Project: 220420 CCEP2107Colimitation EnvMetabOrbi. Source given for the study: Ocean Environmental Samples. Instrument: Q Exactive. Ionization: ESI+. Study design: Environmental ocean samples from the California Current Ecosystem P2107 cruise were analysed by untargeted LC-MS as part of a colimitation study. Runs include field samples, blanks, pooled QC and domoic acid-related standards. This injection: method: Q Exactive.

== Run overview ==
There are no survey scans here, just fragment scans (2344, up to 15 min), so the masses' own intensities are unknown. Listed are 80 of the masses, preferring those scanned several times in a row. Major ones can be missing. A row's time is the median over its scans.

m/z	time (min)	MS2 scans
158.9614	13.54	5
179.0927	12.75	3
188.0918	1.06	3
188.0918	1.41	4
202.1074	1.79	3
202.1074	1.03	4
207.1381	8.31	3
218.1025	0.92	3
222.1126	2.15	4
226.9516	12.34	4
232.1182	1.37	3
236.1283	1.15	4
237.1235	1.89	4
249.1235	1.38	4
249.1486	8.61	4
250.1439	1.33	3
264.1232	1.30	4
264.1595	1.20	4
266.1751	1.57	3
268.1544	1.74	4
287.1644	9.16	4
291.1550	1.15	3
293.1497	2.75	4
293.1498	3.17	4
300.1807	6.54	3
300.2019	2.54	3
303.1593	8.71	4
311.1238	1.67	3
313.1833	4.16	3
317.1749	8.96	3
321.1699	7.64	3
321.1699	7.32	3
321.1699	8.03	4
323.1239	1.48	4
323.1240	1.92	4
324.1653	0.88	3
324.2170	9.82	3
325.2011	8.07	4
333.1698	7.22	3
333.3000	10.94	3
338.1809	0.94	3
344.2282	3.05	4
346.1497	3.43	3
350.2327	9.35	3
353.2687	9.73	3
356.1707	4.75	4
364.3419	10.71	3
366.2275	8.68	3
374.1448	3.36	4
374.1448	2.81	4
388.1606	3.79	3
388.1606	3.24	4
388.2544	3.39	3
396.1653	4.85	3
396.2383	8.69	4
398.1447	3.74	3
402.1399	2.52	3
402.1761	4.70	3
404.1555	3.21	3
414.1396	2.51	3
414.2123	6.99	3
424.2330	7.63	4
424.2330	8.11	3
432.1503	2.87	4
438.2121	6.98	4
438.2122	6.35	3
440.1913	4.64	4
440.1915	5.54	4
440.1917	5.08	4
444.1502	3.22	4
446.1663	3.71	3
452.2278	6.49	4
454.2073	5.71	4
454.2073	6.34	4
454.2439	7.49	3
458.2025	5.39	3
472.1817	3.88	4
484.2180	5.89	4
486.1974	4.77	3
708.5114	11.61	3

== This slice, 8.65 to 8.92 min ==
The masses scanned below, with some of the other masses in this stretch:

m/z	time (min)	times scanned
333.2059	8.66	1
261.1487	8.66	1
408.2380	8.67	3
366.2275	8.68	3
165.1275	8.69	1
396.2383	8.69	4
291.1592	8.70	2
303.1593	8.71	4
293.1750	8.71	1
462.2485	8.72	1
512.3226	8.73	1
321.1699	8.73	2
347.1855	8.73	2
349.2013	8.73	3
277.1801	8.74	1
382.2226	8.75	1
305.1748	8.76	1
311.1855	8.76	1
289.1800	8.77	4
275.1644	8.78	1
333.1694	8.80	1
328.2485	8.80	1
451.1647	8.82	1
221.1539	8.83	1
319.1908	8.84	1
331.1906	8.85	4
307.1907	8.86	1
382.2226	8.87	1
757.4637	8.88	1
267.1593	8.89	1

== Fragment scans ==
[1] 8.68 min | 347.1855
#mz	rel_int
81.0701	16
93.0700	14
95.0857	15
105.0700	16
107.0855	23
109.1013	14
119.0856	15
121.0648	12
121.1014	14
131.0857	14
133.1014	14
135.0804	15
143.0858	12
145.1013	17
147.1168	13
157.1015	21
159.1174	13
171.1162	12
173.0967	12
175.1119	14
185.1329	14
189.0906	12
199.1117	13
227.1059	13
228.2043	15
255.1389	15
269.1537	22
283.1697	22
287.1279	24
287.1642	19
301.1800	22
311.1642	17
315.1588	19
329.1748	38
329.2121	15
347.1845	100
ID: Composition C20H27O5+; not identified further. Estimated probability 0.99.
Peak formulas, by exact mass: 81.0701 C6H9+; 93.0700 C7H9+; 95.0857 C7H11+; 105.0700 C8H9+; 107.0855 C8H11+; 109.1013 C8H13+; 119.0856 C9H11+; 121.0648 C8H9O+; 131.0857 C10H11+; 143.0858 C11H11+; 147.1168 C11H15+; 157.1015 C12H13+; 159.1174 C12H15+; 171.1162 C13H15+; 173.0967 C12H13O+; 175.1119 C12H15O+; 185.1329 C14H17+; 189.0906 C12H13O2+; 199.1117 C14H15O+; 255.1389 C17H19O2+ (C3H8O3 lost); 269.1537 C18H21O2+ (C2H6O3 lost); 283.1697 C19H23O2+ (CH2O2 + H2O lost); 287.1279 C17H19O4+ (C3H8O lost); 287.1642 C18H23O3+ (C2H4O2 lost); 301.1800 C19H25O3+ (CH2O2 lost); 311.1642 C20H23O3+ (2 H2O lost); 315.1588 C19H23O4+ (CH4O lost); 329.1748 C20H25O4+ (H2O lost); 347.1845 precursor

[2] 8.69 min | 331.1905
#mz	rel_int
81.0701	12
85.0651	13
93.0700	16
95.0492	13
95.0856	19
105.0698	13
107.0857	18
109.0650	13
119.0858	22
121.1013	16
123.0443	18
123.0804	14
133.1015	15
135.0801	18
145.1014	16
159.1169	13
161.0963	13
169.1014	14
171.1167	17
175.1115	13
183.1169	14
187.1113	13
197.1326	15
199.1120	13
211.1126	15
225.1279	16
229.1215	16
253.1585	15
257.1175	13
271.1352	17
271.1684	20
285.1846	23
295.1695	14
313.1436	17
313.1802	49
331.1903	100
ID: Composition C20H27O4+; not identified further. Estimated probability 0.99.
Peak formulas, by exact mass: 81.0701 C6H9+; 85.0651 C5H9O+; 93.0700 C7H9+; 95.0492 C6H7O+; 95.0856 C7H11+; 105.0698 C8H9+; 107.0857 C8H11+; 109.0650 C7H9O+; 119.0858 C9H11+; 123.0443 C7H7O2+; 123.0804 C8H11O+; 159.1169 C12H15+; 161.0963 C11H13O+; 169.1014 C13H13+; 171.1167 C13H15+; 175.1115 C12H15O+; 183.1169 C14H15+; 187.1113 C13H15O+; 197.1326 C15H17+; 199.1120 C14H15O+; 211.1126 C15H15O+; 225.1279 C16H17O+; 253.1585 C18H21O+ (C2H6O3 lost); 257.1175 C16H17O3+ (C4H10O lost); 285.1846 C19H25O2+ (CH2O2 lost); 295.1695 C20H23O2+ (2 H2O lost); 313.1802 C20H25O3+ (H2O lost); 331.1903 precursor

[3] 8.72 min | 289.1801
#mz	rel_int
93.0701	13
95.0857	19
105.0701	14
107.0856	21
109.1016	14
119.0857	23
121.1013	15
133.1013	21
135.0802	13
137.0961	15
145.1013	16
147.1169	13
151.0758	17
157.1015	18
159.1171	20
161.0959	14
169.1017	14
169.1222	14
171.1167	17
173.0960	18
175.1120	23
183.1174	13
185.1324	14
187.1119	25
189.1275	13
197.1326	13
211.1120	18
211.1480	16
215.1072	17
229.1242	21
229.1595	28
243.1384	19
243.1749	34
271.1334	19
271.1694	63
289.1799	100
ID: Composition C18H25O3+; not identified further. Estimated probability 1.00.
Peak formulas, by exact mass: 93.0701 C7H9+; 95.0857 C7H11+; 105.0701 C8H9+; 107.0856 C8H11+; 109.1016 C8H13+; 119.0857 C9H11+; 137.0961 C9H13O+; 147.1169 C11H15+; 151.0758 C9H11O2+; 157.1015 C12H13+; 159.1171 C12H15+; 161.0959 C11H13O+; 169.1017 C13H13+; 169.1222 C10H17O2+; 171.1167 C13H15+; 173.0960 C12H13O+; 175.1120 C12H15O+; 183.1174 C14H15+; 185.1324 C14H17+; 187.1119 C13H15O+; 189.1275 C13H17O+; 197.1326 C15H17+ (C3H8O3 lost); 211.1120 C15H15O+; 211.1480 C16H19+ (C2H6O3 lost); 215.1072 C14H15O2+ (C4H10O lost); 229.1595 C16H21O+ (C2H4O2 lost); 243.1384 C16H19O2+ (C2H6O lost); 243.1749 C17H23O+ (CH2O2 lost); 271.1694 C18H23O2+ (H2O lost); 289.1799 precursor

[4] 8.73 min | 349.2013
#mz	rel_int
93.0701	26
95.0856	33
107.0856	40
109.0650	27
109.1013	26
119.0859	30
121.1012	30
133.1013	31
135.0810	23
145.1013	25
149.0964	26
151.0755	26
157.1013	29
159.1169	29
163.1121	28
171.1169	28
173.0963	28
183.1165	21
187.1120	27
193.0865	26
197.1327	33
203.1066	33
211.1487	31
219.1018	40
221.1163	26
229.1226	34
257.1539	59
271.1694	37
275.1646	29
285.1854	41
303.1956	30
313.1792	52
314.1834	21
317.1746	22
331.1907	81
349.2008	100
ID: Composition C20H29O5+; not identified further. Estimated probability 1.00.
Peak formulas, by exact mass: 93.0701 C7H9+; 95.0856 C7H11+; 107.0856 C8H11+; 109.0650 C7H9O+; 109.1013 C8H13+; 119.0859 C9H11+; 149.0964 C10H13O+; 151.0755 C9H11O2+; 157.1013 C12H13+; 159.1169 C12H15+; 163.1121 C11H15O+; 171.1169 C13H15+; 173.0963 C12H13O+; 183.1165 C14H15+; 187.1120 C13H15O+; 193.0865 C11H13O3+; 197.1327 C15H17+; 203.1066 C13H15O2+; 211.1487 C16H19+; 219.1018 C13H15O3+; 229.1226 C15H17O2+; 257.1539 C17H21O2+ (C3H8O3 lost); 271.1694 C18H23O2+ (C2H6O3 lost); 275.1646 C17H23O3+ (C3H6O2 lost); 285.1854 C19H25O2+ (CH2O2 + H2O lost); 303.1956 C19H27O3+ (CH2O2 lost); 313.1792 C20H25O3+ (2 H2O lost); 317.1746 C19H25O4+ (CH4O lost); 331.1907 C20H27O4+ (H2O lost); 349.2008 precursor

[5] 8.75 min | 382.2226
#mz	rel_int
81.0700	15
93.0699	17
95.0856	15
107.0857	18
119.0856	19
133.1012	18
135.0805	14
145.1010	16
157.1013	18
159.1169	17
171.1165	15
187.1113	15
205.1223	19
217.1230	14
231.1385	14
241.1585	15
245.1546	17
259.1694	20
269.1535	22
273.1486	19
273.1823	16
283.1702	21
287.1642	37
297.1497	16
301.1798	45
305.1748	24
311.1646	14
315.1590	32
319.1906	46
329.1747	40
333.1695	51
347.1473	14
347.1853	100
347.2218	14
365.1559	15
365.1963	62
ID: Likely formula C20H28O6 ([M+NH4]+, ion C20H32NO6+). Estimated probability 0.97.
Peak formulas, by exact mass: 81.0700 C6H9+; 93.0699 C7H9+; 95.0856 C7H11+; 107.0857 C8H11+; 119.0856 C9H11+; 157.1013 C12H13+; 159.1169 C12H15+; 171.1165 C13H15+; 187.1113 C13H15O+; 205.1223 C13H17O2+; 217.1230 C14H17O2+; 231.1385 C15H19O2+; 241.1585 C17H21O+; 245.1546 C16H21O2+; 259.1694 C17H23O2+; 269.1535 C18H21O2+; 273.1486 C17H21O3+; 283.1702 C19H23O2+; 287.1642 C18H23O3+; 297.1497 C19H21O3+; 301.1798 C19H25O3+; 305.1748 C18H25O4+ (C2H7NO2 lost); 311.1646 C20H23O3+; 315.1590 C19H23O4+; 319.1906 C19H27O4+ (CH5NO2 lost); 329.1747 C20H25O4+ (2 H2O + NH3 lost); 333.1695 C19H25O5+; 347.1853 C20H27O5+ (H2O + NH3 lost); 365.1963 C20H29O6+ (NH3 lost)

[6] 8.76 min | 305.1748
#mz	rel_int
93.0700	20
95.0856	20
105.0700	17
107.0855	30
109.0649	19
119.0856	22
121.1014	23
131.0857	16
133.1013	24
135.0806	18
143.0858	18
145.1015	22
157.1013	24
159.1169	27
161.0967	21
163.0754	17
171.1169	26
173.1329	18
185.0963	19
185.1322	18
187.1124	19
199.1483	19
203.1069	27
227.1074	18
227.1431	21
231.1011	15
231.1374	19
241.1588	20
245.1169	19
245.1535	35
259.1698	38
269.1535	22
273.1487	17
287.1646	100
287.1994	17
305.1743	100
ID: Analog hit: parthenolide | C=C1C(=O)OC2C1CCC(C)=CCCC1(C)OC21 | [M+H]+ | delta +56.0262 | +C3H4O. Formula C18H24O4, [M+H]+. The link is tentative.
Peak formulas, by exact mass: 93.0700 C7H9+; 95.0856 C7H11+; 105.0700 C8H9+; 107.0855 C8H11+; 109.0649 C7H9O+; 119.0856 C9H11+; 131.0857 C10H11+; 143.0858 C11H11+; 157.1013 C12H13+; 159.1169 C12H15+; 161.0967 C11H13O+; 171.1169 C13H15+; 185.0963 C13H13O+; 185.1322 C14H17+; 187.1124 C13H15O+; 203.1069 C13H15O2+; 227.1074 C15H15O2+; 227.1431 C16H19O+ (C2H6O3 lost); 231.1011 C14H15O3+ (C4H10O lost); 231.1374 C15H19O2+ (C3H6O2 lost); 241.1588 C17H21O+ (CH2O2 + H2O lost); 245.1169 C15H17O3+ (C3H8O lost); 245.1535 C16H21O2+ (C2H4O2 lost); 259.1698 C17H23O2+ (CH2O2 lost); 269.1535 C18H21O2+ (2 H2O lost); 287.1646 C18H23O3+ (H2O lost); 305.1743 precursor

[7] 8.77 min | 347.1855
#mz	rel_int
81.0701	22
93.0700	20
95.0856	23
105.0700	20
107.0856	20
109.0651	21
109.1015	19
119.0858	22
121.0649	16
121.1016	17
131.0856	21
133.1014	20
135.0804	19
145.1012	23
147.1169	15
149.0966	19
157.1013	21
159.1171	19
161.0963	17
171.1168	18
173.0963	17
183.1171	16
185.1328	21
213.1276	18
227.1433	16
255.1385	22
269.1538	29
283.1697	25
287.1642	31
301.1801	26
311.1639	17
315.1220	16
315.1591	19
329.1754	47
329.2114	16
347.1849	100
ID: Composition C20H27O5+; not identified further. Estimated probability 1.00.
Peak formulas, by exact mass: 81.0701 C6H9+; 93.0700 C7H9+; 95.0856 C7H11+; 105.0700 C8H9+; 107.0856 C8H11+; 109.0651 C7H9O+; 109.1015 C8H13+; 119.0858 C9H11+; 121.0649 C8H9O+; 131.0856 C10H11+; 147.1169 C11H15+; 149.0966 C10H13O+; 157.1013 C12H13+; 159.1171 C12H15+; 161.0963 C11H13O+; 171.1168 C13H15+; 173.0963 C12H13O+; 183.1171 C14H15+; 185.1328 C14H17+; 213.1276 C15H17O+; 227.1433 C16H19O+; 255.1385 C17H19O2+ (C3H8O3 lost); 269.1538 C18H21O2+ (C2H6O3 lost); 283.1697 C19H23O2+ (CH2O2 + H2O lost); 287.1642 C18H23O3+ (C2H4O2 lost); 301.1801 C19H25O3+ (CH2O2 lost); 311.1639 C20H23O3+ (2 H2O lost); 315.1591 C19H23O4+ (CH4O lost); 329.1754 C20H25O4+ (H2O lost); 347.1849 precursor

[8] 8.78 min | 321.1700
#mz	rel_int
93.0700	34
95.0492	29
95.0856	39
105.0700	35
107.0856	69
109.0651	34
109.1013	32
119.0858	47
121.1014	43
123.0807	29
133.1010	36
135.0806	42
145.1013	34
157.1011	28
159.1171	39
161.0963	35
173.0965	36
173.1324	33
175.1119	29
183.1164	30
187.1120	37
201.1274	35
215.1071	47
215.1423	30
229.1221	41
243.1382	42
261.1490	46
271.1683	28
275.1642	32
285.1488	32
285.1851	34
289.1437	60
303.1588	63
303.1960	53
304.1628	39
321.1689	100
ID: Likely formula C18H24O5 ([M+H]+, ion C18H25O5+). Estimated probability 0.85.
Peak formulas, by exact mass: 93.0700 C7H9+; 95.0492 C6H7O+; 95.0856 C7H11+; 105.0700 C8H9+; 107.0856 C8H11+; 109.0651 C7H9O+; 109.1013 C8H13+; 119.0858 C9H11+; 123.0807 C8H11O+; 157.1011 C12H13+; 159.1171 C12H15+; 161.0963 C11H13O+; 173.0965 C12H13O+; 173.1324 C13H17+; 175.1119 C12H15O+; 183.1164 C14H15+; 187.1120 C13H15O+; 201.1274 C14H17O+; 215.1071 C14H15O2+; 229.1221 C15H17O2+ (C3H8O3 lost); 243.1382 C16H19O2+ (C2H6O3 lost); 261.1490 C16H21O3+ (C2H4O2 lost); 275.1642 C17H23O3+ (CH2O2 lost); 285.1488 C18H21O3+ (2 H2O lost); 289.1437 C17H21O4+ (CH4O lost); 303.1588 C18H23O4+ (H2O lost); 321.1689 precursor

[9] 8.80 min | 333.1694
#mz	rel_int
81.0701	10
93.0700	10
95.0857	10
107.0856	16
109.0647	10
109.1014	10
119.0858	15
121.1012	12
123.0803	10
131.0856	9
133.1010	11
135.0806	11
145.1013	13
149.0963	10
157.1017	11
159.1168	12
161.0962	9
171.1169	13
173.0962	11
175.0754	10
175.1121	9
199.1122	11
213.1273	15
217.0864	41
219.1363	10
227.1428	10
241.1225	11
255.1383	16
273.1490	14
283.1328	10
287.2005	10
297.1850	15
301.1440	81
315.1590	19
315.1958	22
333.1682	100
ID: Composition C19H25O5+; not identified further. Estimated probability 1.00.
Peak formulas, by exact mass: 81.0701 C6H9+; 93.0700 C7H9+; 95.0857 C7H11+; 107.0856 C8H11+; 109.0647 C7H9O+; 109.1014 C8H13+; 119.0858 C9H11+; 123.0803 C8H11O+; 131.0856 C10H11+; 149.0963 C10H13O+; 157.1017 C12H13+; 159.1168 C12H15+; 161.0962 C11H13O+; 171.1169 C13H15+; 173.0962 C12H13O+; 175.0754 C11H11O2+; 175.1121 C12H15O+; 199.1122 C14H15O+; 213.1273 C15H17O+; 217.0864 C13H13O3+; 227.1428 C16H19O+; 241.1225 C16H17O2+ (C3H8O3 lost); 255.1383 C17H19O2+ (C2H6O3 lost); 273.1490 C17H21O3+ (C2H4O2 lost); 283.1328 C18H19O3+; 301.1440 C18H21O4+ (CH4O lost); 315.1590 C19H23O4+ (H2O lost); 333.1682 precursor

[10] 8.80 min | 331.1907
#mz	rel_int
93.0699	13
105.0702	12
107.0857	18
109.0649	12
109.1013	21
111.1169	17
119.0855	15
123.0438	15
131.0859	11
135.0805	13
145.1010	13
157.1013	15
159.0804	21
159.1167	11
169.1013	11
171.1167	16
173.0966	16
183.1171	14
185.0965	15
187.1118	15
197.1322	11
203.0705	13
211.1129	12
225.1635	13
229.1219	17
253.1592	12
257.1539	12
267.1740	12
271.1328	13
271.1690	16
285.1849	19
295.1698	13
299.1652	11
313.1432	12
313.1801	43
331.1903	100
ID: Composition C20H27O4+; not identified further. Estimated probability 1.00.
Peak formulas, by exact mass: 93.0699 C7H9+; 105.0702 C8H9+; 107.0857 C8H11+; 109.0649 C7H9O+; 109.1013 C8H13+; 111.1169 C8H15+; 119.0855 C9H11+; 123.0438 C7H7O2+; 131.0859 C10H11+; 157.1013 C12H13+; 159.0804 C11H11O+; 159.1167 C12H15+; 169.1013 C13H13+; 171.1167 C13H15+; 173.0966 C12H13O+; 183.1171 C14H15+; 185.0965 C13H13O+; 187.1118 C13H15O+; 197.1322 C15H17+; 203.0705 C12H11O3+; 211.1129 C15H15O+; 225.1635 C17H21+; 229.1219 C15H17O2+; 253.1592 C18H21O+ (C2H6O3 lost); 257.1539 C17H21O2+ (C3H6O2 lost); 267.1740 C19H23O+ (CH2O2 + H2O lost); 271.1328 C17H19O3+ (C3H8O lost); 271.1690 C18H23O2+ (C2H4O2 lost); 285.1849 C19H25O2+ (CH2O2 lost); 295.1698 C20H23O2+ (2 H2O lost); 299.1652 C19H23O3+ (CH4O lost); 313.1801 C20H25O3+ (H2O lost); 331.1903 precursor

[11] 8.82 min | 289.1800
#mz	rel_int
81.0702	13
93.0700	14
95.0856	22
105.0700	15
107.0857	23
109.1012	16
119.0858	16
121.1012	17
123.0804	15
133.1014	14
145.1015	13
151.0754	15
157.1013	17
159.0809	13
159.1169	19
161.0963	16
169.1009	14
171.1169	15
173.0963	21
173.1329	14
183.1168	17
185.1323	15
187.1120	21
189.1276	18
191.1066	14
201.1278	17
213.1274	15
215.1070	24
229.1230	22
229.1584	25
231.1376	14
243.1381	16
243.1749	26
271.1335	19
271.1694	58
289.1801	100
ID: Composition C18H25O3+; not identified further. Estimated probability 0.99.
Peak formulas, by exact mass: 81.0702 C6H9+; 93.0700 C7H9+; 95.0856 C7H11+; 105.0700 C8H9+; 107.0857 C8H11+; 109.1012 C8H13+; 119.0858 C9H11+; 123.0804 C8H11O+; 151.0754 C9H11O2+; 157.1013 C12H13+; 159.0809 C11H11O+; 159.1169 C12H15+; 161.0963 C11H13O+; 169.1009 C13H13+; 171.1169 C13H15+; 173.0963 C12H13O+; 173.1329 C13H17+; 183.1168 C14H15+; 185.1323 C14H17+; 187.1120 C13H15O+; 189.1276 C13H17O+; 191.1066 C12H15O2+ (C6H10O lost); 201.1278 C14H17O+ (C4H8O2 lost); 213.1274 C15H17O+ (C3H8O2 lost); 215.1070 C14H15O2+ (C4H10O lost); 229.1230 C15H17O2+ (C3H8O lost); 229.1584 C16H21O+ (C2H4O2 lost); 231.1376 C15H19O2+ (C3H6O lost); 243.1381 C16H19O2+ (C2H6O lost); 243.1749 C17H23O+ (CH2O2 lost); 271.1694 C18H23O2+ (H2O lost); 289.1801 precursor

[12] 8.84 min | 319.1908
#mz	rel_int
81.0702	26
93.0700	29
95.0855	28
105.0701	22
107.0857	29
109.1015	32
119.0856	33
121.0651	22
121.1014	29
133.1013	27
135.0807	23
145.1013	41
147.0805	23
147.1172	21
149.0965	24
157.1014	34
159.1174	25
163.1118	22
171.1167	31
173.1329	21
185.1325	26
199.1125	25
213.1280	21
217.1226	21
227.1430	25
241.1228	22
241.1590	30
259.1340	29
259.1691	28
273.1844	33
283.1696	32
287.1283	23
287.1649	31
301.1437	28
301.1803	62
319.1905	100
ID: Composition C19H27O4+; not identified further. Estimated probability 1.00.
Peak formulas, by exact mass: 81.0702 C6H9+; 93.0700 C7H9+; 95.0855 C7H11+; 105.0701 C8H9+; 107.0857 C8H11+; 109.1015 C8H13+; 119.0856 C9H11+; 121.0651 C8H9O+; 147.0805 C10H11O+; 147.1172 C11H15+; 149.0965 C10H13O+; 157.1014 C12H13+; 159.1174 C12H15+; 163.1118 C11H15O+; 171.1167 C13H15+; 173.1329 C13H17+; 185.1325 C14H17+; 199.1125 C14H15O+; 213.1280 C15H17O+; 217.1226 C14H17O2+; 227.1430 C16H19O+ (C3H8O3 lost); 241.1228 C16H17O2+; 241.1590 C17H21O+ (C2H6O3 lost); 259.1340 C16H19O3+ (C3H8O lost); 259.1691 C17H23O2+ (C2H4O2 lost); 273.1844 C18H25O2+ (CH2O2 lost); 283.1696 C19H23O2+ (2 H2O lost); 287.1649 C18H23O3+ (CH4O lost); 301.1803 C19H25O3+ (H2O lost); 319.1905 precursor

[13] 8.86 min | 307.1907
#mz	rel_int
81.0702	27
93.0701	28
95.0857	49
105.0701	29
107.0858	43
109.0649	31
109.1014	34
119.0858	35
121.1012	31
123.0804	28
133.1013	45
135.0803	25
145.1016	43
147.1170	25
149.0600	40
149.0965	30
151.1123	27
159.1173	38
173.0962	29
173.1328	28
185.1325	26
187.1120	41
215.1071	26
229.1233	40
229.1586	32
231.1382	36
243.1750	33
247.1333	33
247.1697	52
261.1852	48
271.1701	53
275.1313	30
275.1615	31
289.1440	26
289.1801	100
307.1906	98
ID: Composition C18H27O4+; not identified further. Estimated probability 1.00.
Peak formulas, by exact mass: 81.0702 C6H9+; 93.0701 C7H9+; 95.0857 C7H11+; 105.0701 C8H9+; 107.0858 C8H11+; 109.0649 C7H9O+; 109.1014 C8H13+; 119.0858 C9H11+; 123.0804 C8H11O+; 147.1170 C11H15+; 149.0600 C9H9O2+; 149.0965 C10H13O+; 151.1123 C10H15O+; 159.1173 C12H15+; 173.0962 C12H13O+; 173.1328 C13H17+; 185.1325 C14H17+; 187.1120 C13H15O+; 229.1233 C15H17O2+; 229.1586 C16H21O+ (C2H6O3 lost); 231.1382 C15H19O2+ (C3H8O2 lost); 243.1750 C17H23O+ (CH2O2 + H2O lost); 247.1333 C15H19O3+ (C3H8O lost); 247.1697 C16H23O2+ (C2H4O2 lost); 261.1852 C17H25O2+ (CH2O2 lost); 271.1701 C18H23O2+ (2 H2O lost); 289.1801 C18H25O3+ (H2O lost); 307.1906 precursor

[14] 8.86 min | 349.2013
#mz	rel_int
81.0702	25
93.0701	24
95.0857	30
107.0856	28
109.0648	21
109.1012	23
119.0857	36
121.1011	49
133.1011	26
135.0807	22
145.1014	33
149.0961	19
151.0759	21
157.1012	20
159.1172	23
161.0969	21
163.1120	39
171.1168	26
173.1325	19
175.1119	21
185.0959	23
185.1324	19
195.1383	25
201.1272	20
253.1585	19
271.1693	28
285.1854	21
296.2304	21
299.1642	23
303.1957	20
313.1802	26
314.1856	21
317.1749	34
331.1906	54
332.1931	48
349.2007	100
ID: Likely formula C20H28O5 ([M+H]+, ion C20H29O5+). Estimated probability 0.83.
Peak formulas, by exact mass: 81.0702 C6H9+; 93.0701 C7H9+; 95.0857 C7H11+; 107.0856 C8H11+; 109.0648 C7H9O+; 109.1012 C8H13+; 119.0857 C9H11+; 149.0961 C10H13O+; 151.0759 C9H11O2+; 157.1012 C12H13+; 159.1172 C12H15+; 161.0969 C11H13O+; 163.1120 C11H15O+; 171.1168 C13H15+; 173.1325 C13H17+; 175.1119 C12H15O+; 185.0959 C13H13O+; 185.1324 C14H17+; 195.1383 C12H19O2+; 201.1272 C14H17O+; 253.1585 C18H21O+; 271.1693 C18H23O2+ (C2H6O3 lost); 285.1854 C19H25O2+ (CH2O2 + H2O lost); 299.1642 C19H23O3+; 303.1957 C19H27O3+ (CH2O2 lost); 313.1802 C20H25O3+ (2 H2O lost); 317.1749 C19H25O4+ (CH4O lost); 331.1906 C20H27O4+ (H2O lost); 349.2007 precursor

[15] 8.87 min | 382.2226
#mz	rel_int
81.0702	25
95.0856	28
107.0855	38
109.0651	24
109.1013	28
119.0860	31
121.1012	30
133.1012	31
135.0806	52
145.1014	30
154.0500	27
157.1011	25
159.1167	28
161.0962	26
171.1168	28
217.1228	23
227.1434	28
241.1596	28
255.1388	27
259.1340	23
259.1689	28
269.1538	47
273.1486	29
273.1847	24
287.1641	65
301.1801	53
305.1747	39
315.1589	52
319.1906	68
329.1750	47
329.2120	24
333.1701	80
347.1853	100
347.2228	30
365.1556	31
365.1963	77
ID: Composition C20H32NO6+; not identified further. Estimated probability 1.00.
Peak formulas, by exact mass: 81.0702 C6H9+; 95.0856 C7H11+; 107.0855 C8H11+; 109.0651 C7H9O+; 109.1013 C8H13+; 119.0860 C9H11+; 154.0500 C7H8NO3+; 157.1011 C12H13+; 159.1167 C12H15+; 161.0962 C11H13O+; 171.1168 C13H15+; 217.1228 C14H17O2+; 241.1596 C17H21O+; 255.1388 C17H19O2+; 259.1689 C17H23O2+; 269.1538 C18H21O2+; 273.1486 C17H21O3+; 273.1847 C18H25O2+; 287.1641 C18H23O3+; 301.1801 C19H25O3+; 305.1747 C18H25O4+ (C2H7NO2 lost); 315.1589 C19H23O4+; 319.1906 C19H27O4+ (CH5NO2 lost); 329.1750 C20H25O4+ (2 H2O + NH3 lost); 333.1701 C19H25O5+; 347.1853 C20H27O5+ (H2O + NH3 lost); 365.1963 C20H29O6+ (NH3 lost)

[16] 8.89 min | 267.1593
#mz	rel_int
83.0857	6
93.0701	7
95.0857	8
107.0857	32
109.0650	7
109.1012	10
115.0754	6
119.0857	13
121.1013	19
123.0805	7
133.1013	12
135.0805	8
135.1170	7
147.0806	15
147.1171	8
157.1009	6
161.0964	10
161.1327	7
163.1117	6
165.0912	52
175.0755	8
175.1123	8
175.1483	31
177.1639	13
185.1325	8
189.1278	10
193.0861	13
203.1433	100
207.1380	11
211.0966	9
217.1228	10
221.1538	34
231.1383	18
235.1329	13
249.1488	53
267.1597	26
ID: Composition C15H23O4+; not identified further. Estimated probability 1.00. Class: Prenol lipids.
Peak formulas, by exact mass: 83.0857 C6H11+; 93.0701 C7H9+; 95.0857 C7H11+; 107.0857 C8H11+; 109.0650 C7H9O+; 109.1012 C8H13+; 115.0754 C6H11O2+; 119.0857 C9H11+; 123.0805 C8H11O+; 135.1170 C10H15+; 147.0806 C10H11O+; 147.1171 C11H15+; 157.1009 C12H13+; 161.0964 C11H13O+; 161.1327 C12H17+; 163.1117 C11H15O+; 165.0912 C10H13O2+; 175.1123 C12H15O+ (C3H8O3 lost); 175.1483 C13H19+ (C2H4O4 lost); 177.1639 C13H21+ (C2H2O4 lost); 185.1325 C14H17+; 189.1278 C13H17O+ (C2H6O3 lost); 193.0861 C11H13O3+ (C4H10O lost); 203.1433 C14H19O+ (CH2O2 + H2O lost); 207.1380 C13H19O2+ (C2H4O2 lost); 211.0966 C11H15O4+ (C4H8 lost); 217.1228 C14H17O2+; 221.1538 C14H21O2+ (CH2O2 lost); 231.1383 C15H19O2+ (2 H2O lost); 235.1329 C14H19O3+ (CH4O lost); 249.1488 C15H21O3+ (H2O lost); 267.1597 precursor

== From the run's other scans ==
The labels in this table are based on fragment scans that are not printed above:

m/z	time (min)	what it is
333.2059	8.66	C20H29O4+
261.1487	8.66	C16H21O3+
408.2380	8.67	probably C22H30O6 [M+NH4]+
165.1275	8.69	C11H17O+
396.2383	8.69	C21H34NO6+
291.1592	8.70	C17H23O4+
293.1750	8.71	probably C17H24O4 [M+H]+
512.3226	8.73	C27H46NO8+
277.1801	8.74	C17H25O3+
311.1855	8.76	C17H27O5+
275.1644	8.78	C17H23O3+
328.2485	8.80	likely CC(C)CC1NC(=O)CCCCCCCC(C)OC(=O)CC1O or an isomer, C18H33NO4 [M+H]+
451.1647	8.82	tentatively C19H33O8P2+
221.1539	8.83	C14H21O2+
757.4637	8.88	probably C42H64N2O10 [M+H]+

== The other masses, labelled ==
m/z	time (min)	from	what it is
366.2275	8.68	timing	probably [M+NH4]+ of the molecule that gives 349.2013 (C20H28O5)
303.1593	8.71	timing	probably [M+H-H2O]+ of the molecule that gives 321.1699 (C18H24O5)
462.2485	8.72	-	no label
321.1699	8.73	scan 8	probably C18H24O5 [M+H]+
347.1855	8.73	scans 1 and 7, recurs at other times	C20H27O5+ (perhaps background, or a peak's tail)
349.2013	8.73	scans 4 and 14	probably C20H28O5 [M+H]+
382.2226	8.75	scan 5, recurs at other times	probably C20H28O6 [M+NH4]+ (perhaps background, or a peak's tail)
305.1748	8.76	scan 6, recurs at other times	probably C18H24O4 [M+H]+ (perhaps background, or a peak's tail)
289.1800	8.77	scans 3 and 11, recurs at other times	C18H25O3+ (perhaps background, or a peak's tail)
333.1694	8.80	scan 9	C19H25O5+
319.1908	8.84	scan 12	C19H27O4+
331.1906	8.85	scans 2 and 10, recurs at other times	C20H27O4+ (perhaps background, or a peak's tail)
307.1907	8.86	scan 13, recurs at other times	C18H27O4+ (perhaps background, or a peak's tail)
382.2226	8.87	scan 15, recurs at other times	C20H32NO6+ (perhaps background, or a peak's tail)
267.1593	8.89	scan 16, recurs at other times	C15H23O4+ (perhaps background, or a peak's tail)

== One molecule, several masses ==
- At 8.73 min, 2 masses probably come from one molecule, C18H24O5: 321.1699 [M+H]+ and 303.1593 [M+H-H2O]+.
- At 8.73 min, 2 masses probably come from one molecule, C20H28O5: 349.2013 [M+H]+ and 366.2275 [M+NH4]+.